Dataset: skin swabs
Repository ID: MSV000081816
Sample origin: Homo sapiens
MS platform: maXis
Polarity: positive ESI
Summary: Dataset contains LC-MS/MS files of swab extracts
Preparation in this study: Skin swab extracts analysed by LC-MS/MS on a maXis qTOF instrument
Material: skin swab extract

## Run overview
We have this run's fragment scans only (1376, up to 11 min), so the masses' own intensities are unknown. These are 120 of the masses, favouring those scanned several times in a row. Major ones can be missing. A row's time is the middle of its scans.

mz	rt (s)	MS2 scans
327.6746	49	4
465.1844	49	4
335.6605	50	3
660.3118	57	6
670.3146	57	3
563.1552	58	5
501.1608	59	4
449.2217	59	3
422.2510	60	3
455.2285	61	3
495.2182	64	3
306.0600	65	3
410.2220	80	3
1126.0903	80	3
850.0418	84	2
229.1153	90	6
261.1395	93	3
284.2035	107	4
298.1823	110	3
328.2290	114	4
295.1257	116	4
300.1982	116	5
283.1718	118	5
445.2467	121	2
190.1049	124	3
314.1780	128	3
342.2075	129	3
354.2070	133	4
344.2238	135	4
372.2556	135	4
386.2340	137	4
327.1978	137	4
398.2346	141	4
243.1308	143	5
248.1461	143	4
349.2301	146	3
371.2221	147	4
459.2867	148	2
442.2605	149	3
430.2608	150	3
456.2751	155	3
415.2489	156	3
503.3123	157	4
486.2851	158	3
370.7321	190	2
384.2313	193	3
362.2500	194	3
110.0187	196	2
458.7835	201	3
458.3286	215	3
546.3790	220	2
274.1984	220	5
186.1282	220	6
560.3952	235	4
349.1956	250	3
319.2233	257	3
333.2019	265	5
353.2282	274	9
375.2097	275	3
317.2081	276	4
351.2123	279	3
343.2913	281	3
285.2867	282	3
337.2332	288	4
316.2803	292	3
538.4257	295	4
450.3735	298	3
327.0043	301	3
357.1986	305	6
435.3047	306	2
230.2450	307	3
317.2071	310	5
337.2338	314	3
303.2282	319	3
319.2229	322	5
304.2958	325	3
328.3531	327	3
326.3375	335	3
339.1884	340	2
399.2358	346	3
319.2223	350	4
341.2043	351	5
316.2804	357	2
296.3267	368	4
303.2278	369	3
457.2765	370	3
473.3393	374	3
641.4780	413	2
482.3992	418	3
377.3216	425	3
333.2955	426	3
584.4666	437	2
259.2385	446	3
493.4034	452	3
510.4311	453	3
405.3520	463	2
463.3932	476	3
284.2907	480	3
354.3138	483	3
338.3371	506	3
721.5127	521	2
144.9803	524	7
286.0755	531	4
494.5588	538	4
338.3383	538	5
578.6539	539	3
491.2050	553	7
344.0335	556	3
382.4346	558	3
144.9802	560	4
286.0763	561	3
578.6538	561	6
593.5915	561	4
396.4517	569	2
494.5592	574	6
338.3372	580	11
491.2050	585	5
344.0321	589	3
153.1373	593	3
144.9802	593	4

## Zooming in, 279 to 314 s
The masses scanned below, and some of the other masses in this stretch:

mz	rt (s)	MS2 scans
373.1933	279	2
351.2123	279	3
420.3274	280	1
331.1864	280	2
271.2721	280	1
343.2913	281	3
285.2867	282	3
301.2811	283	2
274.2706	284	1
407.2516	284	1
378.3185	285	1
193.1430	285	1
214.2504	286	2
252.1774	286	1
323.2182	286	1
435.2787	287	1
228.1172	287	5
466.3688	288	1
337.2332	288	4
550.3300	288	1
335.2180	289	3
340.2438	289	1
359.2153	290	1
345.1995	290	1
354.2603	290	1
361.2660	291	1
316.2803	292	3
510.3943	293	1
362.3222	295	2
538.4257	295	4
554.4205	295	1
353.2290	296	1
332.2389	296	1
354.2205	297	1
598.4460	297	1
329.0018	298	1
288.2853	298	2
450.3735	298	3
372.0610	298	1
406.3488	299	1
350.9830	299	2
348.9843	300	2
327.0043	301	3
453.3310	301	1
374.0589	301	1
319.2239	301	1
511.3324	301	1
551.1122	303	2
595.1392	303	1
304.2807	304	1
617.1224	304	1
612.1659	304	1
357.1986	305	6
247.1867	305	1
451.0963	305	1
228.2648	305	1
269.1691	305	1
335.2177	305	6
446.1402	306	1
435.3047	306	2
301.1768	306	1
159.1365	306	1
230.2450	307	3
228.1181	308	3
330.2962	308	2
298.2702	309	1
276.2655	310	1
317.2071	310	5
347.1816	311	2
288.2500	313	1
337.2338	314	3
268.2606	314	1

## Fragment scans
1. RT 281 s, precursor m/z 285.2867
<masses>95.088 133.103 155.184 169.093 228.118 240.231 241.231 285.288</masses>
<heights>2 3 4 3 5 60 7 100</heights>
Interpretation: Likely formula C17H36N2O ([M+H]+, ion C17H37N2O+). A better scan would help confirm this.
Structure candidates for C17H36N2O [M+H]+, most likely first:
  0.11 N-[3-(Dimethylamino)propyl]dodecanamide, CCCCCCCCCCCC(=O)NCCCN(C)C
  0.03 N-[2-(dimethylamino)ethyl]tridecanamide, CCCCCCCCCCCCC(=O)NCCN(C)C
  0.86 not listed
Fragment ions:
  m/z 240.231 C15H30NO+ (C2H7N lost)
  m/z 285.288 precursor

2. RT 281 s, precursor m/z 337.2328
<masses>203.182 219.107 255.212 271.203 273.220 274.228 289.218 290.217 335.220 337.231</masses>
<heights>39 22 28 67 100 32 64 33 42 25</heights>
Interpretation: The ion is C20H33O4+. A better scan would help confirm this.
Fragment ions:
  m/z 255.212 C19H27+
  m/z 271.203 C19H27O+
  m/z 273.220 C19H29O+ (CH2O2 + H2O lost)
  m/z 289.218 C19H29O2+ (CH4O2 lost)

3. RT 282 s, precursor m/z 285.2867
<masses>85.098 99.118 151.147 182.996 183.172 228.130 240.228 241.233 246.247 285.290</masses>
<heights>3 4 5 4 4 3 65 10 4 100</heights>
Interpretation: Best ion formula, uncertain: C17H37N2O+. A better scan would help confirm this.

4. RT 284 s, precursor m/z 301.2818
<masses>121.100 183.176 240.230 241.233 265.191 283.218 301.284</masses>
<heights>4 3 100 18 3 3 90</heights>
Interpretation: [M+H]+ of C17H36N2O2; a weak lead is lauramidopropyl dimethylamine oxide, CCCCCCCCCCCC(=O)NCCC[N+](C)(C)[O-] or something close to it. Class: Fatty Acyls. A better scan would help confirm this.
Fragment ions:
  m/z 240.230 C15H30NO+ (C2H7NO lost)
  m/z 301.284 precursor

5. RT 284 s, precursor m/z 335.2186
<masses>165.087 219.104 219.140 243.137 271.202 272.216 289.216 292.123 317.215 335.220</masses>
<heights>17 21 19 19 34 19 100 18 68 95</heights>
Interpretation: The ion is C20H31O4+. A better scan would help confirm this.

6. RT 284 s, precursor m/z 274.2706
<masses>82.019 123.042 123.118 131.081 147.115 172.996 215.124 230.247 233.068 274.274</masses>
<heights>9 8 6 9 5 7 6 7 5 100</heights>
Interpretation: Best ion formula, uncertain: C16H36NO2+. A better scan would help confirm this.

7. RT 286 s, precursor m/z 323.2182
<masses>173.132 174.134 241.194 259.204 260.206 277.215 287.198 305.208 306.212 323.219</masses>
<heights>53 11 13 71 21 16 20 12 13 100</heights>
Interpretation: Best ion formula, uncertain: C19H31O4+.
Fragment ions:
  m/z 173.132 C13H17+
  m/z 241.194 C18H25+
  m/z 259.204 C18H27O+ (CH2O2 + H2O lost)
  m/z 277.215 C18H29O2+ (CH2O2 lost)
  m/z 287.198 C19H27O2+ (2 H2O lost)
  m/z 305.208 C19H29O3+ (H2O lost)
  m/z 323.219 precursor

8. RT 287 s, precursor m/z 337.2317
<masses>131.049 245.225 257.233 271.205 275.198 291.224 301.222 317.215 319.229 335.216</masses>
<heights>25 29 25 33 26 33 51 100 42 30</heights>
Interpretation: Best ion formula, uncertain: C20H31O4+. The selected precursor is its M+2 isotope peak.

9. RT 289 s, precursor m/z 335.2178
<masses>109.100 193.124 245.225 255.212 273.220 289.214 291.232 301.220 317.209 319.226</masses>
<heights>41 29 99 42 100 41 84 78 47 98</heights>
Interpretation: Likely formula C20H30O4 ([M+H]+, ion C20H31O4+). A better scan would help confirm this.
Fragment ions:
  m/z 109.100 C8H13+
  m/z 193.124 C12H17O2+
  m/z 245.225 C18H29+ (C2H2O4 lost)
  m/z 255.212 C19H27+ (CH4O4 lost)
  m/z 273.220 C19H29O+ (CH2O3 lost)
  m/z 289.214 C19H29O2+ (CH2O2 lost)
  m/z 291.232 C19H31O2+ (CO2 lost)
  m/z 317.209 C20H29O3+ (H2O lost)

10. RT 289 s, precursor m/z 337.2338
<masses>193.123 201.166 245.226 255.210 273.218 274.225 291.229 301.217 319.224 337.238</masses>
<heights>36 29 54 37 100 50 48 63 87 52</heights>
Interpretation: Best ion formula, uncertain: C20H33O4+.
Fragment ions:
  m/z 193.123 C12H17O2+
  m/z 245.226 C18H29+ (C2H4O4 lost)
  m/z 255.210 C19H27+
  m/z 273.218 C19H29O+ (CH2O2 + H2O lost)
  m/z 291.229 C19H31O2+ (CH2O2 lost)
  m/z 301.217 C20H29O2+ (2 H2O lost)
  m/z 319.224 C20H31O3+ (H2O lost)
  m/z 337.238 precursor

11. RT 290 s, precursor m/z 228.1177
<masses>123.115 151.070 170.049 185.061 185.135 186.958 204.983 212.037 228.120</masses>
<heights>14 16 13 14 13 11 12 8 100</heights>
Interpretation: Best ion formula, uncertain: C9H19NNaO4+. This ion alone may not settle the call.

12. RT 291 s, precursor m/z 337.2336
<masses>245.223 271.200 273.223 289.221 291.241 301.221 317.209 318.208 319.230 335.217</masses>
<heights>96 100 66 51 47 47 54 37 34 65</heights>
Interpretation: The ion is C20H33O4+. A better scan would help confirm this. Much of the strong signal is not assigned to this ion.

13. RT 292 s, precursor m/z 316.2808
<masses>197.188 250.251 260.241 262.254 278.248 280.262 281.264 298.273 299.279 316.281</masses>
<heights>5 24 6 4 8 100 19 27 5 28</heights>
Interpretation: Best ion formula, uncertain: C18H38NO3+.
Fragment ions:
  m/z 197.188 C13H25O+
  m/z 250.251 C17H32N+
  m/z 262.254 C18H32N+ (3 H2O lost)
  m/z 280.262 C18H34NO+ (2 H2O lost)
  m/z 298.273 C18H36NO2+ (H2O lost)
  m/z 316.281 precursor

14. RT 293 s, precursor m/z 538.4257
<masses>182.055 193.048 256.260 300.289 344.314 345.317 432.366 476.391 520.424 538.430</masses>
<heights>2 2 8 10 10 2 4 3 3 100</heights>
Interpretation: Best ion formula, uncertain: C28H60NO8+. A better scan would help confirm this.

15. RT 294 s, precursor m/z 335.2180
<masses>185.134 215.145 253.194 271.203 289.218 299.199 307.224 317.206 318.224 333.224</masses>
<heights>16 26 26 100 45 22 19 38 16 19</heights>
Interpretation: Best ion formula, uncertain: C20H31O4+.
Fragment ions:
  m/z 215.145 C15H19O+
  m/z 253.194 C19H25+
  m/z 271.203 C19H27O+ (CH2O2 + H2O lost)
  m/z 289.218 C19H29O2+ (CH2O2 lost)
  m/z 299.199 C20H27O2+ (2 H2O lost)
  m/z 307.224 C19H31O3+ (CO lost)

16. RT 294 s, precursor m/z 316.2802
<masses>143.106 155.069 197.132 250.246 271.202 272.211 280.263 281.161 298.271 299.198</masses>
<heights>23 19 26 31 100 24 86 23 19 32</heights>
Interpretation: Neutral losses: H2O to 298.271.

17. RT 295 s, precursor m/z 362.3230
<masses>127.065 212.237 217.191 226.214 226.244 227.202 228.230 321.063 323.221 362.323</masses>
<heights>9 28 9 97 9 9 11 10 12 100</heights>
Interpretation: Best ion formula, uncertain: C20H44NO4+. A better scan would help confirm this.

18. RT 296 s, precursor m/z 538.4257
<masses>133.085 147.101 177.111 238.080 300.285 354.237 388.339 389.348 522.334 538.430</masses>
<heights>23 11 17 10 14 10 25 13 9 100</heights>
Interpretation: Best ion formula, uncertain: C28H60NO8+. A better scan would help confirm this.

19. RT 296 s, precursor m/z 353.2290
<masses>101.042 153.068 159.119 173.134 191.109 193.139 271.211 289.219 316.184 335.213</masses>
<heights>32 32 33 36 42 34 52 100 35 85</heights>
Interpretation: Best ion formula, uncertain: C20H33O5+. A better scan would help confirm this. Much of the strong signal is not assigned to this ion.

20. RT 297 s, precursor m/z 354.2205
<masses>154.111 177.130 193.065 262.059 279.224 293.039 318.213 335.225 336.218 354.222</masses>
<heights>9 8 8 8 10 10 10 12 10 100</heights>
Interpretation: Best ion formula, uncertain: C17H33NNaO5+. This ion alone may not settle the call.

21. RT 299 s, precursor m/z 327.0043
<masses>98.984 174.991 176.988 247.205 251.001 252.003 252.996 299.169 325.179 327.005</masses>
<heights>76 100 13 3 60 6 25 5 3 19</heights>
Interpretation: Best ion formula, uncertain: C9H19Cl3O4P+. A better scan would help confirm this.
Structure candidates for C9H18Cl3O4P [M+H]+, most likely first:
  0.28 Tris(2-chloropropyl) phosphate, CC(Cl)COP(=O)(OCC(C)Cl)OCC(C)Cl
  0.12 Tris(1-chloro-2-propyl)phosphate, CC(CCl)OP(=O)(OC(C)CCl)OC(C)CCl
  0.04 bis(1-chloropropan-2-yl) 2-chloropropyl phosphate, CC(Cl)COP(=O)(OC(C)CCl)OC(C)CCl
  0.03 1-chloropropan-2-yl bis(2-chloropropyl) phosphate, CC(Cl)COP(=O)(OCC(C)Cl)OC(C)CCl
  0.03 Tris(3-chloropropyl) phosphate, O=P(OCCCCl)(OCCCCl)OCCCCl
  0.50 not listed

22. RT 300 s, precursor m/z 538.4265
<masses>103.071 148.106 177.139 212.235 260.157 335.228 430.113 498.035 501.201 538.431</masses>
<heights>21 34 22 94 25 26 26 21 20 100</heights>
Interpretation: Best ion formula, uncertain: C28H60NO8+. A better scan would help confirm this. Much of the strong signal is not assigned to this ion.

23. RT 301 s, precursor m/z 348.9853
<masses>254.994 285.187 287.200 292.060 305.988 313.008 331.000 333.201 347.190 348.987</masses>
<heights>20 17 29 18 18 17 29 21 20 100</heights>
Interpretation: Best ion formula, uncertain: C9H18Cl3NaO4P+. This ion alone may not settle the call. Much of the strong signal is not assigned to this ion.

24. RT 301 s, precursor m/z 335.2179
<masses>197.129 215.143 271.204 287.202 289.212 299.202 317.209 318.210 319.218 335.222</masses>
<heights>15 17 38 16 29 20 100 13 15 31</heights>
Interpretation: Likely formula C20H30O4 ([M+H]+, ion C20H31O4+). A better scan would help confirm this.
Fragment ions:
  m/z 215.143 C15H19O+
  m/z 271.204 C19H27O+ (CH2O2 + H2O lost)
  m/z 287.202 C19H27O2+ (CH4O2 lost)
  m/z 299.202 C20H27O2+ (2 H2O lost)
  m/z 317.209 C20H29O3+ (H2O lost)
  m/z 335.222 precursor

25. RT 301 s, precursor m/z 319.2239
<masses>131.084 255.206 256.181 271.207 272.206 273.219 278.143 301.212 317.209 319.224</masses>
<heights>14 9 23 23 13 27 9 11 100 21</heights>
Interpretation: Best ion formula, uncertain: C20H31O3+.

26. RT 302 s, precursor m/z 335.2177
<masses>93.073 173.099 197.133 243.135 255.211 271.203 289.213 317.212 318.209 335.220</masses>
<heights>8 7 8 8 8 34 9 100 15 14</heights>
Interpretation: Likely formula C20H30O4 ([M+H]+, ion C20H31O4+). A better scan would help confirm this.
Fragment ions:
  m/z 255.211 C19H27+ (CH4O4 lost)
  m/z 271.203 C19H27O+ (CH2O2 + H2O lost)
  m/z 289.213 C19H29O2+ (CH2O2 lost)
  m/z 317.212 C20H29O3+ (H2O lost)
  m/z 335.220 precursor

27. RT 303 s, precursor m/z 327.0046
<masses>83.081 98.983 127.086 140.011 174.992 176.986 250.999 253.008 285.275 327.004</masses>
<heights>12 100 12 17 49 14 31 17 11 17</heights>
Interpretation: Best ion formula, uncertain: C9H19Cl3O4P+. A better scan would help confirm this.
Structure candidates for C9H18Cl3O4P [M+H]+, most likely first:
  0.24 Tris(2-chloropropyl) phosphate, CC(Cl)COP(=O)(OCC(C)Cl)OCC(C)Cl
  0.10 Tris(1-chloro-2-propyl)phosphate, CC(CCl)OP(=O)(OC(C)CCl)OC(C)CCl
  0.04 bis(1-chloropropan-2-yl) 2-chloropropyl phosphate, CC(Cl)COP(=O)(OC(C)CCl)OC(C)CCl
  0.03 1-chloropropan-2-yl bis(2-chloropropyl) phosphate, CC(Cl)COP(=O)(OCC(C)Cl)OC(C)CCl
  0.03 Tris(3-chloropropyl) phosphate, O=P(OCCCCl)(OCCCCl)OCCCCl
  0.56 not listed

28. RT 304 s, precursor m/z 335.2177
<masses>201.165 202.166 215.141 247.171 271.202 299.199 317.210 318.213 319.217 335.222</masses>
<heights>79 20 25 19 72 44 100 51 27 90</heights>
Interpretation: Likely formula C20H30O4 ([M+H]+, ion C20H31O4+). A better scan would help confirm this.
Fragment ions:
  m/z 201.165 C15H21+
  m/z 215.141 C15H19O+
  m/z 247.171 C16H23O2+ (C4H8O2 lost)
  m/z 271.202 C19H27O+ (CH2O2 + H2O lost)
  m/z 299.199 C20H27O2+ (2 H2O lost)
  m/z 317.210 C20H29O3+ (H2O lost)
  m/z 335.222 precursor

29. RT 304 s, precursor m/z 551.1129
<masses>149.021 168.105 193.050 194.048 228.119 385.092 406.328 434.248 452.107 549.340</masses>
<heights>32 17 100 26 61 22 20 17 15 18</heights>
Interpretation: Best ion formula, uncertain: C28H23O12+. A better scan would help confirm this. Much of the strong signal is not assigned to this ion.

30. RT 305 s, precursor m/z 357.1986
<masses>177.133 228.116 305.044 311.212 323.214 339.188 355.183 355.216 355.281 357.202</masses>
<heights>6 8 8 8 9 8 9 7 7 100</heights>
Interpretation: Neutral losses: H2O to 339.188, C6H12O6 to 177.133.

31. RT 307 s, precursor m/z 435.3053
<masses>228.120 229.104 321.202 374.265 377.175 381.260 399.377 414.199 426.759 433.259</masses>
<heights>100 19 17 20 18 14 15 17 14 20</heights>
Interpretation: Best ion formula, uncertain: C26H43O5+. A better scan would help confirm this. Much of the strong signal is not assigned to this ion.

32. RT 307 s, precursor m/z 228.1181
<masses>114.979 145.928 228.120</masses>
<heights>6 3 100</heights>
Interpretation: Best ion formula, uncertain: C9H19NNaO4+. This ion alone may not settle the call.

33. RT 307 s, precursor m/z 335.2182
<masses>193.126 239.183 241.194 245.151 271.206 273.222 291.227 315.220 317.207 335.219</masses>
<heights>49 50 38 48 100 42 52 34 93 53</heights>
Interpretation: The ion is C20H31O4+. A better scan would help confirm this. Much of the strong signal is not assigned to this ion.

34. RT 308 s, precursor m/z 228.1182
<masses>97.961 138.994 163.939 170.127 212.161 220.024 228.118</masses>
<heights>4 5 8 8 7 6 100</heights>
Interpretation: Best ion formula, uncertain: C9H19NNaO4+. This ion alone may not settle the call.

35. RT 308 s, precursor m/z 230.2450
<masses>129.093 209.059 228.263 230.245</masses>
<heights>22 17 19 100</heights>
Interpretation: The ion is C14H32NO+. A better scan would help confirm this.

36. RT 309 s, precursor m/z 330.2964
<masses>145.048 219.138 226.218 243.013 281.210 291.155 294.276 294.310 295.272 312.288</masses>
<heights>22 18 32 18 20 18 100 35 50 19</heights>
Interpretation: Best ion formula, uncertain: C19H40NO3+. A better scan would help confirm this.

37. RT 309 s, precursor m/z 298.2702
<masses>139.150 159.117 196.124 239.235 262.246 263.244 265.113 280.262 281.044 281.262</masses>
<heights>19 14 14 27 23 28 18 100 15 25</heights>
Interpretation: Best ion formula, uncertain: C18H36NO2+. A better scan would help confirm this.

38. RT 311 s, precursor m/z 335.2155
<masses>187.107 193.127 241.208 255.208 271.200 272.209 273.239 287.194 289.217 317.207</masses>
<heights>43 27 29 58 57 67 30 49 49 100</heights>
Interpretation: Best ion formula, uncertain: C20H29O4+. The selected precursor is its M+2 isotope peak.

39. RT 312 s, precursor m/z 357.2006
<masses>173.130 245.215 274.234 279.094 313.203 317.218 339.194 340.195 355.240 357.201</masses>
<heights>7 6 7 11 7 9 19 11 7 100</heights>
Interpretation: Best ion formula, uncertain: C20H30NaO4+. A better scan would help confirm this.

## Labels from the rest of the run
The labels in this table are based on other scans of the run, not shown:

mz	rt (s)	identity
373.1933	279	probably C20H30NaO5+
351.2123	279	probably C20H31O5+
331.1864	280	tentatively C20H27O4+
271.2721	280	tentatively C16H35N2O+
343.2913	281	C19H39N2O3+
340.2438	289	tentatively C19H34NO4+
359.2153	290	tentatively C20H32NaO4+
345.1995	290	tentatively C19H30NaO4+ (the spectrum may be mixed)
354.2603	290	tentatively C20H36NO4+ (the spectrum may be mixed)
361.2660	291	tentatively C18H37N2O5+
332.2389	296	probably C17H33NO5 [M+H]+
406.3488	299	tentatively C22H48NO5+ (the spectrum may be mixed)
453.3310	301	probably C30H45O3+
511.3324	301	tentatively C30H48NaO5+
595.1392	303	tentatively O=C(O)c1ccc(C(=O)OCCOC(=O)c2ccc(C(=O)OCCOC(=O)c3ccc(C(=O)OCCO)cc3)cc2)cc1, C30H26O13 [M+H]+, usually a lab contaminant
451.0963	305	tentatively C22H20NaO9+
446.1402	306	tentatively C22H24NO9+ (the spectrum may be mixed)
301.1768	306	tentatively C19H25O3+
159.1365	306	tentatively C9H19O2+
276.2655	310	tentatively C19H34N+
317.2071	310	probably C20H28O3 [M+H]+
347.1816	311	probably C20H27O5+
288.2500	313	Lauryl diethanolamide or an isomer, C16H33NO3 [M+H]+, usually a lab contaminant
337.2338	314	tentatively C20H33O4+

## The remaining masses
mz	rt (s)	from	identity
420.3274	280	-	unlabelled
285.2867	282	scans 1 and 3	probably C17H36N2O [M+H]+
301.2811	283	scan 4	tentatively lauramidopropyl dimethylamine oxide or an isomer, C17H36N2O2 [M+H]+, usually a lab contaminant
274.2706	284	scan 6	tentatively C16H36NO2+
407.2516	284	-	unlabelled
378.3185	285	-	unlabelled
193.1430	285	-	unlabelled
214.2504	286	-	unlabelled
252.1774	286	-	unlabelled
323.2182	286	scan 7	tentatively C19H31O4+
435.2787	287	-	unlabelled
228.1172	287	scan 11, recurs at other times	tentatively C9H19NNaO4+ (perhaps background, or a peak's tail)
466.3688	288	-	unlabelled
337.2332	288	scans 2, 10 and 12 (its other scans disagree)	probably C20H33O4+
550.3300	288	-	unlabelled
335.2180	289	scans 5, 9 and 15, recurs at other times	probably C20H30O4 [M+H]+ (perhaps background, or a peak's tail)
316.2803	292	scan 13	tentatively C18H38NO3+
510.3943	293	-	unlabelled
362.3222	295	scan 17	tentatively C20H44NO4+
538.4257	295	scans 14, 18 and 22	tentatively C28H60NO8+
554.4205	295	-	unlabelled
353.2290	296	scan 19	tentatively C20H33O5+ (the spectrum may be mixed)
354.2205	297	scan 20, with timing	probably [M+Na]+ of the molecule that gives 332.2389 (C17H33NO5)
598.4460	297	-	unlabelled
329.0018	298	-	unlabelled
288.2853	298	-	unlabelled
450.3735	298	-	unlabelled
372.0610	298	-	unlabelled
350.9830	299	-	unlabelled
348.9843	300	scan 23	tentatively C9H18Cl3NaO4P+ (the spectrum may be mixed)
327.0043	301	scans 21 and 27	tentatively C9H19Cl3O4P+
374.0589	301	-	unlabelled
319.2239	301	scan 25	tentatively C20H31O3+
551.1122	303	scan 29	tentatively C28H23O12+ (the spectrum may be mixed)
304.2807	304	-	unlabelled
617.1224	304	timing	probably [M+Na]+ of the molecule that gives 595.1392 (C30H26O13), usually a lab contaminant
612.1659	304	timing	probably [M+NH4]+ of the molecule that gives 595.1392 (C30H26O13), usually a lab contaminant
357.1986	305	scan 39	tentatively C20H30NaO4+
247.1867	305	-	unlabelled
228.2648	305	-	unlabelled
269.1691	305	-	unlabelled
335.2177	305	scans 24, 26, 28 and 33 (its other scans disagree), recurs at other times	probably C20H30O4 [M+H]+ (perhaps background, or a peak's tail)
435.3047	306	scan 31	tentatively C26H43O5+ (the spectrum may be mixed)
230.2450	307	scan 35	probably C14H32NO+
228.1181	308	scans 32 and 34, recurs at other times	tentatively C9H19NNaO4+ (perhaps background, or a peak's tail)
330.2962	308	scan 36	tentatively C19H40NO3+
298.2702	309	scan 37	tentatively C18H36NO2+
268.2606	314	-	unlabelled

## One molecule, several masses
- At 296 s, 2 masses probably come from one molecule, C17H33NO5: 332.2389 [M+H]+ and 354.2205 [M+Na]+.
- At 303 s, 3 masses probably come from one molecule, tentatively O=C(O)c1ccc(C(=O)OCCOC(=O)c2ccc(C(=O)OCCOC(=O)c3ccc(C(=O)OCCO)cc3)cc2)cc1 (C30H26O13), usually a lab contaminant: 595.1392 [M+H]+, 617.1224 [M+Na]+ and 612.1659 [M+NH4]+.